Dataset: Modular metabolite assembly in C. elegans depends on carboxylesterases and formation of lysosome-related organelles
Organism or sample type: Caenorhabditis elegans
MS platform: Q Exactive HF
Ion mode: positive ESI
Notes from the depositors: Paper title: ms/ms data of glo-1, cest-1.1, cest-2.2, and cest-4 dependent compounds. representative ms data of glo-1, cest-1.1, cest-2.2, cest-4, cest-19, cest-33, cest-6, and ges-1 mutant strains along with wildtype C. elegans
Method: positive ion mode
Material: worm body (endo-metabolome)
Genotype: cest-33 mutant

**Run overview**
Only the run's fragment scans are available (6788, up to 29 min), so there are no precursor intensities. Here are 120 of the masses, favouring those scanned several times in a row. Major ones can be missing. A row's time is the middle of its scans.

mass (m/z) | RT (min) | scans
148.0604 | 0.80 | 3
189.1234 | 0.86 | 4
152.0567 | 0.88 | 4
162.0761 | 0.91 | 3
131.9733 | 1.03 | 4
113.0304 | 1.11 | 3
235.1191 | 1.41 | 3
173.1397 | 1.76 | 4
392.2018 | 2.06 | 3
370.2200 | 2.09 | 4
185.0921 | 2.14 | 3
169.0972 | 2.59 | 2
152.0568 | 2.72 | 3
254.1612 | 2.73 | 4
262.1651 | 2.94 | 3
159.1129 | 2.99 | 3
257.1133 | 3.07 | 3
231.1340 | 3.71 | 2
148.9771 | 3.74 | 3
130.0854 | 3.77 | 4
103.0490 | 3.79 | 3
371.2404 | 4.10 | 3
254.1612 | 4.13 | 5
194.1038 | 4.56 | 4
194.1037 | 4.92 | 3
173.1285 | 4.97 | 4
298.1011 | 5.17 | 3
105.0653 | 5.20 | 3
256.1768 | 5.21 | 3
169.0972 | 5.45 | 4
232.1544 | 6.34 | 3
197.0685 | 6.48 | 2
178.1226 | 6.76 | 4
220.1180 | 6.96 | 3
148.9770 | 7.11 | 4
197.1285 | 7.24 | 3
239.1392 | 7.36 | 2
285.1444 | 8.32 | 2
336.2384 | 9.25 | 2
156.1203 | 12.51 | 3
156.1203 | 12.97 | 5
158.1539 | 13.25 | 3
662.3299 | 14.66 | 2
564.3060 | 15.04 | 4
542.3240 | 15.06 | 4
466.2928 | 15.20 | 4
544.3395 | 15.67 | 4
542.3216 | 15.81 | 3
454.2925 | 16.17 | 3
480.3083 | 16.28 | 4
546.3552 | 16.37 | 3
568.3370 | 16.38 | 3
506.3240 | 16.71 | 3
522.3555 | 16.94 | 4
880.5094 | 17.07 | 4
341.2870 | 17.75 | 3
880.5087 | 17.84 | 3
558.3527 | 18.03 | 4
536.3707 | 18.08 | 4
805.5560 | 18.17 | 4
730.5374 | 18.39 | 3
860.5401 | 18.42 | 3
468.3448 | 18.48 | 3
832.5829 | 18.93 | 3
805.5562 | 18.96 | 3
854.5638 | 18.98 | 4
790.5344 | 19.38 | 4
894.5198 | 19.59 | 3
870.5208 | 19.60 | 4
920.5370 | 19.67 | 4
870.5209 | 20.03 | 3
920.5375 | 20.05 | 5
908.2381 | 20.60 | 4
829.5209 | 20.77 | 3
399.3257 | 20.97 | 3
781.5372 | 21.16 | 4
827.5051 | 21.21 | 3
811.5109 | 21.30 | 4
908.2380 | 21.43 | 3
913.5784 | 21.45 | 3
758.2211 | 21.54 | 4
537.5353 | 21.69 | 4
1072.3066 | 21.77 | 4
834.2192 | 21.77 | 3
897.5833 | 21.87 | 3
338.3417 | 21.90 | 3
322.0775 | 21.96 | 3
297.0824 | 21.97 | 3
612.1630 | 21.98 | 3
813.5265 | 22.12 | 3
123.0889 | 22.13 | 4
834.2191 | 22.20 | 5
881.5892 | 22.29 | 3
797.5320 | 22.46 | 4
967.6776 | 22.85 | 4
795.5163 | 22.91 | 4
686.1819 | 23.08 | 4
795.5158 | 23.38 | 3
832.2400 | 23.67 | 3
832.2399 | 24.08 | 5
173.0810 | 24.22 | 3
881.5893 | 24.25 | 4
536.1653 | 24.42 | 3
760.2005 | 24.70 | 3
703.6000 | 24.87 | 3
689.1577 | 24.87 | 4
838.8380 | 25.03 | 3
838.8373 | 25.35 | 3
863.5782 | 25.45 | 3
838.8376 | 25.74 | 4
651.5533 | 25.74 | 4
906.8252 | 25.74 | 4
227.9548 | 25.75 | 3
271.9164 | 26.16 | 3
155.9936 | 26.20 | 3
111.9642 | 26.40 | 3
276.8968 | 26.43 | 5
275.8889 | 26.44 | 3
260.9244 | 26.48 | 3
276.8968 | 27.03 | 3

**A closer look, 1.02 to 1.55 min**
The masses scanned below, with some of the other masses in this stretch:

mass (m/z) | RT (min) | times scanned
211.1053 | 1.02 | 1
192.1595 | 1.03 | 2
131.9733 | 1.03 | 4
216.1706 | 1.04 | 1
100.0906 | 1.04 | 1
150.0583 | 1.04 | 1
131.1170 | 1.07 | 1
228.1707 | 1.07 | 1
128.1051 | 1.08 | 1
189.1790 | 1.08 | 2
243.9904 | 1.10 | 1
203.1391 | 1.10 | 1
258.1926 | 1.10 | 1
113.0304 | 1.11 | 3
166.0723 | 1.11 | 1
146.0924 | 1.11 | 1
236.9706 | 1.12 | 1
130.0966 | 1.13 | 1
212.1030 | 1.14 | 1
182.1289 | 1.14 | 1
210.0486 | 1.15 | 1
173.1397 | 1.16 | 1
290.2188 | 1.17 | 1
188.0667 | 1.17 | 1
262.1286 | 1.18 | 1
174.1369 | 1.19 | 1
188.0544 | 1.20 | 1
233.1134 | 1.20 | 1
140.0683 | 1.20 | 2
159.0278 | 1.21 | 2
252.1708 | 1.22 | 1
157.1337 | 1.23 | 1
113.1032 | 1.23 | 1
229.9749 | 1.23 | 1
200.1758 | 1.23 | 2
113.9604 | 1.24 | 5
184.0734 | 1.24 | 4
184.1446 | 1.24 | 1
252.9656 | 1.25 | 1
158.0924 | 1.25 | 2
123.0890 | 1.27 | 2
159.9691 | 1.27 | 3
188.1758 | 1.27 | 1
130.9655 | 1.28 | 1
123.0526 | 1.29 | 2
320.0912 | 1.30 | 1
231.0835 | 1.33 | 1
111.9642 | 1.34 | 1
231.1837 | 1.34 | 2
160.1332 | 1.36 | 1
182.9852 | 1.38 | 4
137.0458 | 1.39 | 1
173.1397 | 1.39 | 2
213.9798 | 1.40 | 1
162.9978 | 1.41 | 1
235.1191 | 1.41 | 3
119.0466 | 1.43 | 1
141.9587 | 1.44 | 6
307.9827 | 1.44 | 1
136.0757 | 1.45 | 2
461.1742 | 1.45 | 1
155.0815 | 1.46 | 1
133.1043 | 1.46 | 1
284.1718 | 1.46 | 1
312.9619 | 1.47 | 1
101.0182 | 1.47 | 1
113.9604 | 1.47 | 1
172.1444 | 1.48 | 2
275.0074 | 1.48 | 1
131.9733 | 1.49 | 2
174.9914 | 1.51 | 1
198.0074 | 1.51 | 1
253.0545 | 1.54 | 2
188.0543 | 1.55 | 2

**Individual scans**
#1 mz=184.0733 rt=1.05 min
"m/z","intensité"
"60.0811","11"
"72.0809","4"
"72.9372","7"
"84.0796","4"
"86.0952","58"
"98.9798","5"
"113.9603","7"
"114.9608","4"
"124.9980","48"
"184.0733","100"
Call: Tentatively Phosphocholine, C[N+](C)(C)CCOP(=O)([O-])O (C5H15NO4P, [M]+). The call may need more than this one scan.
Peak formulas, by exact mass:
  60.0811 C3H10N+ (loss of C2H5O4P)
  72.0809 C4H10N+ (loss of CH5O4P)
  84.0796 C5H10N+
  86.0952 C5H12N+ (loss of H3PO4)
  124.9980 C2H6O4P+ (loss of C3H9N)
  184.0733 C5H15NO4P+ precursor
Ranked candidates for C5H14NO4P [M]+:
  Phosphocholine, C[N+](C)(C)CCOP(=O)([O-])O 68%
  other 32%

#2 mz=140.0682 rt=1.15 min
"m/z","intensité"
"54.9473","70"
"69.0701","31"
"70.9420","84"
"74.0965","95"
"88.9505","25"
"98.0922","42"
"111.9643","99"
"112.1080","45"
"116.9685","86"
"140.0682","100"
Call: Best ion formula, uncertain: C5H11NNaO2+. The call may need more than this one scan. Some main peaks are unassigned, so the spectrum may be mixed.

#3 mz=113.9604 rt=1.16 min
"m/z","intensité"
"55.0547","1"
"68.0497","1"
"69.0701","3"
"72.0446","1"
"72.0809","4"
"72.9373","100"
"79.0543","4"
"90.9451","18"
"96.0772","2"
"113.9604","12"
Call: Reads as inorganic or metal-containing ion. A better scan would help confirm this.

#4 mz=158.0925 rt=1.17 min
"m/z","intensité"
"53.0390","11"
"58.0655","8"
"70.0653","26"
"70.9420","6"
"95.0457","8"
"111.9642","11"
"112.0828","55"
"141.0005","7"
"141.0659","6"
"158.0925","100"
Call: Ion C6H12N3O2+, likely [M+H]+ of C6H11N3O2; structure open.

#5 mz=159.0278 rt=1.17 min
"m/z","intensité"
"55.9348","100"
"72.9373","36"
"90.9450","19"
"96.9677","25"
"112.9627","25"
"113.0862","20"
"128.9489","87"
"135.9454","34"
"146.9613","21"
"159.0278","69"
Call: Reads as inorganic or metal-containing ion.

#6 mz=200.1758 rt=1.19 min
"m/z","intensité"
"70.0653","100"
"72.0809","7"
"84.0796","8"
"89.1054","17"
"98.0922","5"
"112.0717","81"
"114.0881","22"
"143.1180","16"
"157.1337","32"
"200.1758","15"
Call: Best ion formula, uncertain: C10H22N3O+. The call may need more than this one scan.

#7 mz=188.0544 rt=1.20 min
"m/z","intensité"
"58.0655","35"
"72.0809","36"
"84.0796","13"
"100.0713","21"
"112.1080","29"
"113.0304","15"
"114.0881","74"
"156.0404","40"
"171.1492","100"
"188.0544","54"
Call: The ion is C6H7N5NaO+. Another ion of the same compound would help confirm this. Some main peaks are unassigned, so the spectrum may be mixed.

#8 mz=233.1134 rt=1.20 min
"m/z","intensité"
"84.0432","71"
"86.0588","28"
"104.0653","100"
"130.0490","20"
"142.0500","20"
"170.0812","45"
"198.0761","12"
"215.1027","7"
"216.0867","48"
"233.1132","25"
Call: Precursor loses H2O + NH3 to 198.0761, C3H9NO2 to 142.0500. Fragments with one fitting formula: 130.0490 C5H8NO3+. No confident formula. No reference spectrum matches.

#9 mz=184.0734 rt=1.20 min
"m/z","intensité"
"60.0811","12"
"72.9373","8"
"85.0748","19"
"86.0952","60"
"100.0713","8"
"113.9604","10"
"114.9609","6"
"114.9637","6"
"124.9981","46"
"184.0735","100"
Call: Best ion formula, uncertain: C5H15NO4P+. The call may need more than this one scan.
Peak formulas, by exact mass:
  60.0811 C3H10N+ (loss of C2H5O4P)
  86.0952 C5H12N+ (loss of H3PO4)
  124.9981 C2H6O4P+ (loss of C3H9N)
  184.0735 C5H15NO4P+ precursor
Ranked candidates for C5H14NO4P [M]+:
  Phosphocholine, C[N+](C)(C)CCOP(=O)([O-])O 20%
  other 80%

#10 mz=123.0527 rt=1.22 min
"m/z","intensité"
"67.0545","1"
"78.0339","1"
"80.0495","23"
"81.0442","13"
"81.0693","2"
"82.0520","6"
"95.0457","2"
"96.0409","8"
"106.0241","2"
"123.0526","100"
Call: Precursor loses HCN to 96.0409. Fragments with one fitting formula: 81.0442 C4H5N2+. No confident formula. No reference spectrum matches.

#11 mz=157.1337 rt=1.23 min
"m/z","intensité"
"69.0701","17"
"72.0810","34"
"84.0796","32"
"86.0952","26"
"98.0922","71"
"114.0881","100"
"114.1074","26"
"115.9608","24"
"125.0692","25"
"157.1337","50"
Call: Ion C8H17N2O+, likely [M+H]+ of C8H16N2O; structure open. Some main peaks are unassigned, so the spectrum may be mixed.

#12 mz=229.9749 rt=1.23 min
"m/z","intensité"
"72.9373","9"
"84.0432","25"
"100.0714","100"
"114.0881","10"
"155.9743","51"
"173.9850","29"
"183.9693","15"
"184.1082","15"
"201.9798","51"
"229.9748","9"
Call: Probably not a sample metabolite as such: iron adduct ion, FeC6H8NO5+.

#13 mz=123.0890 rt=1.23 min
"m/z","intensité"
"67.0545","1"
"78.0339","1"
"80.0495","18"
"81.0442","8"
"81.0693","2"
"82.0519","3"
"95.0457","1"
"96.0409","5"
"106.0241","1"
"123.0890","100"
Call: No confident formula. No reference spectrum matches.

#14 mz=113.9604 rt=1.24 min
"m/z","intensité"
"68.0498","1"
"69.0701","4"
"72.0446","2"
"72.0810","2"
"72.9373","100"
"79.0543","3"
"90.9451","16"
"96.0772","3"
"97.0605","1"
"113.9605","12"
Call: Reads as inorganic or metal-containing ion.

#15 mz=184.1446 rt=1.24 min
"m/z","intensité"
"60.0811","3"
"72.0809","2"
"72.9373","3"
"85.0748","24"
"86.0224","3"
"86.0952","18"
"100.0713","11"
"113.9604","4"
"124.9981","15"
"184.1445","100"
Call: Best ion formula, uncertain: C9H18N3O+. Another ion of the same compound would help confirm this.
Peak formulas, by exact mass:
  60.0811 C3H10N+ (loss of C6H8N2O)
  72.0809 C4H10N+ (loss of C5H8N2O)
  85.0748 C4H9N2+ (loss of C5H9NO)
  86.0952 C5H12N+ (loss of C4H6N2O)
  184.1445 C9H18N3O+ precursor

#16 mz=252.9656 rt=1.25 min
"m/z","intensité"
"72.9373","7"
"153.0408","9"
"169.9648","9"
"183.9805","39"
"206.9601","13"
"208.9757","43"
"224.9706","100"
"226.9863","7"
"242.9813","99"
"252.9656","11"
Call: Reads as inorganic or metal-containing ion.

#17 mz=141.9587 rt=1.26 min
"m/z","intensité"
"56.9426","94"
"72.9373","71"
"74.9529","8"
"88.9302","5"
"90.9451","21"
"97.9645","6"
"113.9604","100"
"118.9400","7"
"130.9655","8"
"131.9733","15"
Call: Reads as inorganic or metal-containing ion.

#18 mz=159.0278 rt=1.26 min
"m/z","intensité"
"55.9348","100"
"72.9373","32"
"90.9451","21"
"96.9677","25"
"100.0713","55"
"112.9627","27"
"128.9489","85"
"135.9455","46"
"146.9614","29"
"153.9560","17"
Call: Reads as inorganic or metal-containing ion.

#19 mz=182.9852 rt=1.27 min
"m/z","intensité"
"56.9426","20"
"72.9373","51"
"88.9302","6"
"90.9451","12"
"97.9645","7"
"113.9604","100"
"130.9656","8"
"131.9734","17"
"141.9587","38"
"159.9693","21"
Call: Reads as inorganic or metal-containing ion.

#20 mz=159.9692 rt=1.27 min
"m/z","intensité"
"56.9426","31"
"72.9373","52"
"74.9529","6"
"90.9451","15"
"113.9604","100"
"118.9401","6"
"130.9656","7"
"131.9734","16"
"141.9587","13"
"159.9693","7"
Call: Reads as inorganic or metal-containing ion.

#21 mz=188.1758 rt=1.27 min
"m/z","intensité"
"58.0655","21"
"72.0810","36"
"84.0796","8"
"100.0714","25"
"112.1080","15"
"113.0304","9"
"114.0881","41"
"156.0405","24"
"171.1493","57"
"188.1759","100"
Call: The ion is C9H22N3O+. A better scan would help confirm this.

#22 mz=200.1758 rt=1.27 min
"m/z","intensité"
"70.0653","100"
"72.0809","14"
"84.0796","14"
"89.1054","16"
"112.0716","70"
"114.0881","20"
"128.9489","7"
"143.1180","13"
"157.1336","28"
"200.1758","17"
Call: Best ion formula, uncertain: C10H22N3O+. The call may need more than this one scan.

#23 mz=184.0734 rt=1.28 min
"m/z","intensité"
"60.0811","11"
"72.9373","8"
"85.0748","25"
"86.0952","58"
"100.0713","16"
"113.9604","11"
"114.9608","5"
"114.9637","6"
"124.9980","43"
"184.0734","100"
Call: Best ion formula, uncertain: C5H15NO4P+. The call may need more than this one scan.
Peak formulas, by exact mass:
  60.0811 C3H10N+ (loss of C2H5O4P)
  86.0952 C5H12N+ (loss of H3PO4)
  124.9980 C2H6O4P+ (loss of C3H9N)
  184.0734 C5H15NO4P+ precursor
Ranked candidates for C5H14NO4P [M]+:
  Phosphocholine, C[N+](C)(C)CCOP(=O)([O-])O 20%
  other 80%

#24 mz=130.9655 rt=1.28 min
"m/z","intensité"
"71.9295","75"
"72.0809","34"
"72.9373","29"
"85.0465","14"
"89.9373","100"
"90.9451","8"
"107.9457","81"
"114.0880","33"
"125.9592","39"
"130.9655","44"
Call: Reads as inorganic or metal-containing ion.

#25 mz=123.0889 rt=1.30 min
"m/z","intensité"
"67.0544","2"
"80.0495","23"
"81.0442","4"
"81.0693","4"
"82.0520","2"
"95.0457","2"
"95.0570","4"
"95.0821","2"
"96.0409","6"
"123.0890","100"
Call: Precursor loses C2H4 to 95.0570. No confident formula. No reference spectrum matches.

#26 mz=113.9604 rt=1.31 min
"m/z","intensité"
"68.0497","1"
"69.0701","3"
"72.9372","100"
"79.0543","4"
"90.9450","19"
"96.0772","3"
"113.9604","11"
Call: Reads as inorganic or metal-containing ion.

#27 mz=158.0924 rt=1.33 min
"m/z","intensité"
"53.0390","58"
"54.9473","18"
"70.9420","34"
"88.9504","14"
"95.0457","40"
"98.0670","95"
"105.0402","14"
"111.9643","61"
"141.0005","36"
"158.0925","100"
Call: Best ion formula, uncertain: C6H12N3O2+. A better scan would help confirm this. Some main peaks are unassigned, so the spectrum may be mixed.

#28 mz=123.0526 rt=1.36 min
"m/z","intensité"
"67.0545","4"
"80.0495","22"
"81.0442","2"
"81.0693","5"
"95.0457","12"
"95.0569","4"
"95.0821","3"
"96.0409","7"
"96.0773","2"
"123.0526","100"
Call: Precursor loses HCN to 96.0409, CO to 95.0569. Fragments with one fitting formula: 81.0442 C4H5N2+. No confident formula. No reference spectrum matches.

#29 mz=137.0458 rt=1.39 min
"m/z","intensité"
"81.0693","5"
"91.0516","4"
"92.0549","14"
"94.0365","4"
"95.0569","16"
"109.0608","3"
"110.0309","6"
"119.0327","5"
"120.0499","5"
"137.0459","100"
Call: Ion C5H5N4O+, likely [M+H]+ of C5H4N4O; structure open.

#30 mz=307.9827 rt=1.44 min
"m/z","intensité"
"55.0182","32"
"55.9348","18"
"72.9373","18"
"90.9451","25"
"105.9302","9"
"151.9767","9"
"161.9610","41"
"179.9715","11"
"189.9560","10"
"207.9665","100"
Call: Reads as inorganic or metal-containing ion.

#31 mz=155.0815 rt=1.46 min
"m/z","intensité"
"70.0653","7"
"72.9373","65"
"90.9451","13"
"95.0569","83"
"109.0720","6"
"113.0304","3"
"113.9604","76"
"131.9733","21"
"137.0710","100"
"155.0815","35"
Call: The ion is C7H11N2O2+. A better scan would help confirm this. Some main peaks are unassigned, so the spectrum may be mixed.

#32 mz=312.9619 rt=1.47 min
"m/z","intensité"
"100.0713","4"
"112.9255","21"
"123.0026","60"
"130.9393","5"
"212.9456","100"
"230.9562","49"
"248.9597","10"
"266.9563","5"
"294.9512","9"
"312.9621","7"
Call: Reads as inorganic or metal-containing ion.

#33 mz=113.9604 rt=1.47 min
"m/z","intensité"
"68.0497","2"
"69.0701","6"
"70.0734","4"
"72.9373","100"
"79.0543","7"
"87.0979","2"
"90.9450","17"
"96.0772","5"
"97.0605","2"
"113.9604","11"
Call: Reads as inorganic or metal-containing ion. A better scan would help confirm this.

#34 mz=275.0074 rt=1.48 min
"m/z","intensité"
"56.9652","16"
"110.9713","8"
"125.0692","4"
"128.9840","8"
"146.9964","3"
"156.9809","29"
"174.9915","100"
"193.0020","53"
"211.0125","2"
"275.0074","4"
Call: Reads as metal adduct ion.

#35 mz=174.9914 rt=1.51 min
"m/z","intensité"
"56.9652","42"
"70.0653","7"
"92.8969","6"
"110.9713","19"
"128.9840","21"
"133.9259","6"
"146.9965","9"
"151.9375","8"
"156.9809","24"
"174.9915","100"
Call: Reads as inorganic or metal-containing ion.

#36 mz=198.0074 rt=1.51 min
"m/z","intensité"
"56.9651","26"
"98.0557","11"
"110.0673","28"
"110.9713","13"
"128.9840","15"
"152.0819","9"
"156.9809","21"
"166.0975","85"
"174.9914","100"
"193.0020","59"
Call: Reads as metal adduct ion.

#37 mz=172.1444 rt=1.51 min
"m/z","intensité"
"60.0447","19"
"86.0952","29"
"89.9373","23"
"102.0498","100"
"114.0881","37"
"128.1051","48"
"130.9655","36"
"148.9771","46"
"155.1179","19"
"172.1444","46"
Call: Best ion formula, uncertain: C8H18N3O+. Some main peaks are unassigned, so the spectrum may be mixed.

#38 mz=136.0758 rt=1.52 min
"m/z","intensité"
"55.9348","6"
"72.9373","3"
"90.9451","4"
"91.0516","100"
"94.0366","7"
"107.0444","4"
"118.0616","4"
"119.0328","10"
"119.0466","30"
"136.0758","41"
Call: Best ion formula, uncertain: C8H10NO+. Possibly formed in the source.

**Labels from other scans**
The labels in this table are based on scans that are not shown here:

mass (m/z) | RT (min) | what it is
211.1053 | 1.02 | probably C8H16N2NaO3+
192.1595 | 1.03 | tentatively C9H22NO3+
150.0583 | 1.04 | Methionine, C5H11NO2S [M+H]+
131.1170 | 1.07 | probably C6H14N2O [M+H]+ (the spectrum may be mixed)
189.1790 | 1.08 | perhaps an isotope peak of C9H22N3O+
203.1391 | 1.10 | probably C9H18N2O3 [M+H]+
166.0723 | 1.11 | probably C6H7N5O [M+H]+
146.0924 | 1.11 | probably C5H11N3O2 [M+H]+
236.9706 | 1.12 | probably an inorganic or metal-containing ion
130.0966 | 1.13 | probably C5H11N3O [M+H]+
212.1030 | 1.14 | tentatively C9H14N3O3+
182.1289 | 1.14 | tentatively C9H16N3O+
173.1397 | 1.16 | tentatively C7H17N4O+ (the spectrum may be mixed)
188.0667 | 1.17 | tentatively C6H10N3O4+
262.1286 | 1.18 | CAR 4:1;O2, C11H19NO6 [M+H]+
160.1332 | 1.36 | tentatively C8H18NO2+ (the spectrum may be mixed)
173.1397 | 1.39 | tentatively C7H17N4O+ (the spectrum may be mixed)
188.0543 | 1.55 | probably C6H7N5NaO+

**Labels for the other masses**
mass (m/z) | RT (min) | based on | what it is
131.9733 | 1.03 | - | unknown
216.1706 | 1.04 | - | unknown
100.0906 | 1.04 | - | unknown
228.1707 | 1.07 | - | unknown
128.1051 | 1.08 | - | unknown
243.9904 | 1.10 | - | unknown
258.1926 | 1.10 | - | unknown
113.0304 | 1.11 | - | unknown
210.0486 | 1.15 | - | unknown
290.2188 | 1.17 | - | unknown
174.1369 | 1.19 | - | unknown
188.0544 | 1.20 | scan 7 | probably C6H7N5NaO+ (the spectrum may be mixed)
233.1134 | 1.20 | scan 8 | unknown
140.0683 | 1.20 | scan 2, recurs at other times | tentatively C5H11NNaO2+ (the spectrum may be mixed) (perhaps background, or a peak's tail)
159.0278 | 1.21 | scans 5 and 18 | probably an inorganic or metal-containing ion
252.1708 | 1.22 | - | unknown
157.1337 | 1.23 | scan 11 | probably C8H16N2O [M+H]+ (the spectrum may be mixed)
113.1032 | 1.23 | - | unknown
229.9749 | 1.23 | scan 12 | probably an iron adduct ion
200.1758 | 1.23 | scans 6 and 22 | tentatively C10H22N3O+
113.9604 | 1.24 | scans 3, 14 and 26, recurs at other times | probably an inorganic or metal-containing ion (perhaps background, or a peak's tail)
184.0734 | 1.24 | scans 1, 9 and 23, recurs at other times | tentatively Phosphocholine, C5H15NO4P [M]+ (perhaps background, or a peak's tail)
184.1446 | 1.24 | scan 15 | tentatively C9H18N3O+
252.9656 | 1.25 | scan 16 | probably an inorganic or metal-containing ion
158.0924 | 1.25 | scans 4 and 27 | probably C6H11N3O2 [M+H]+
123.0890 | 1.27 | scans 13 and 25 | unknown
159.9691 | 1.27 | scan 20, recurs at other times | probably an inorganic or metal-containing ion (perhaps background, or a peak's tail)
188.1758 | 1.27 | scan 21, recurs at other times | probably C9H22N3O+ (perhaps background, or a peak's tail)
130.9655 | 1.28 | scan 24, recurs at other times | probably an inorganic or metal-containing ion (perhaps background, or a peak's tail)
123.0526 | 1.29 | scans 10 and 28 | unknown
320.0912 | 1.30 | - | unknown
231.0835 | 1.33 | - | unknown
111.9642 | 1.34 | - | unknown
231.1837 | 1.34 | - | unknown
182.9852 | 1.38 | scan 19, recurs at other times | probably an inorganic or metal-containing ion (perhaps background, or a peak's tail)
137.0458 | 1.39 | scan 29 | probably C5H4N4O [M+H]+
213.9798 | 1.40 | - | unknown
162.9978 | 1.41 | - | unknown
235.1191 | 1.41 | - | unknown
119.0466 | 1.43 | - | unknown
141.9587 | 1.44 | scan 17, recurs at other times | probably an inorganic or metal-containing ion (perhaps background, or a peak's tail)
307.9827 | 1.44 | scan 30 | probably an inorganic or metal-containing ion
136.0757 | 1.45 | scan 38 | tentatively C8H10NO+
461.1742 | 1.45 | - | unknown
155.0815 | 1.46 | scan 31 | probably C7H11N2O2+ (the spectrum may be mixed)
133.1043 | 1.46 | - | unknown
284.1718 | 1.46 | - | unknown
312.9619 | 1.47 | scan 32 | probably an inorganic or metal-containing ion
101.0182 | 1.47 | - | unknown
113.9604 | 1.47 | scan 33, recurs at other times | probably an inorganic or metal-containing ion (perhaps background, or a peak's tail)
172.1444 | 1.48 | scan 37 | tentatively C8H18N3O+ (the spectrum may be mixed)
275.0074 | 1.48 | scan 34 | probably a metal adduct ion
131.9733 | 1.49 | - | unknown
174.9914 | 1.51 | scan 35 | probably an inorganic or metal-containing ion
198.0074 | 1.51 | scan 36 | probably a metal adduct ion
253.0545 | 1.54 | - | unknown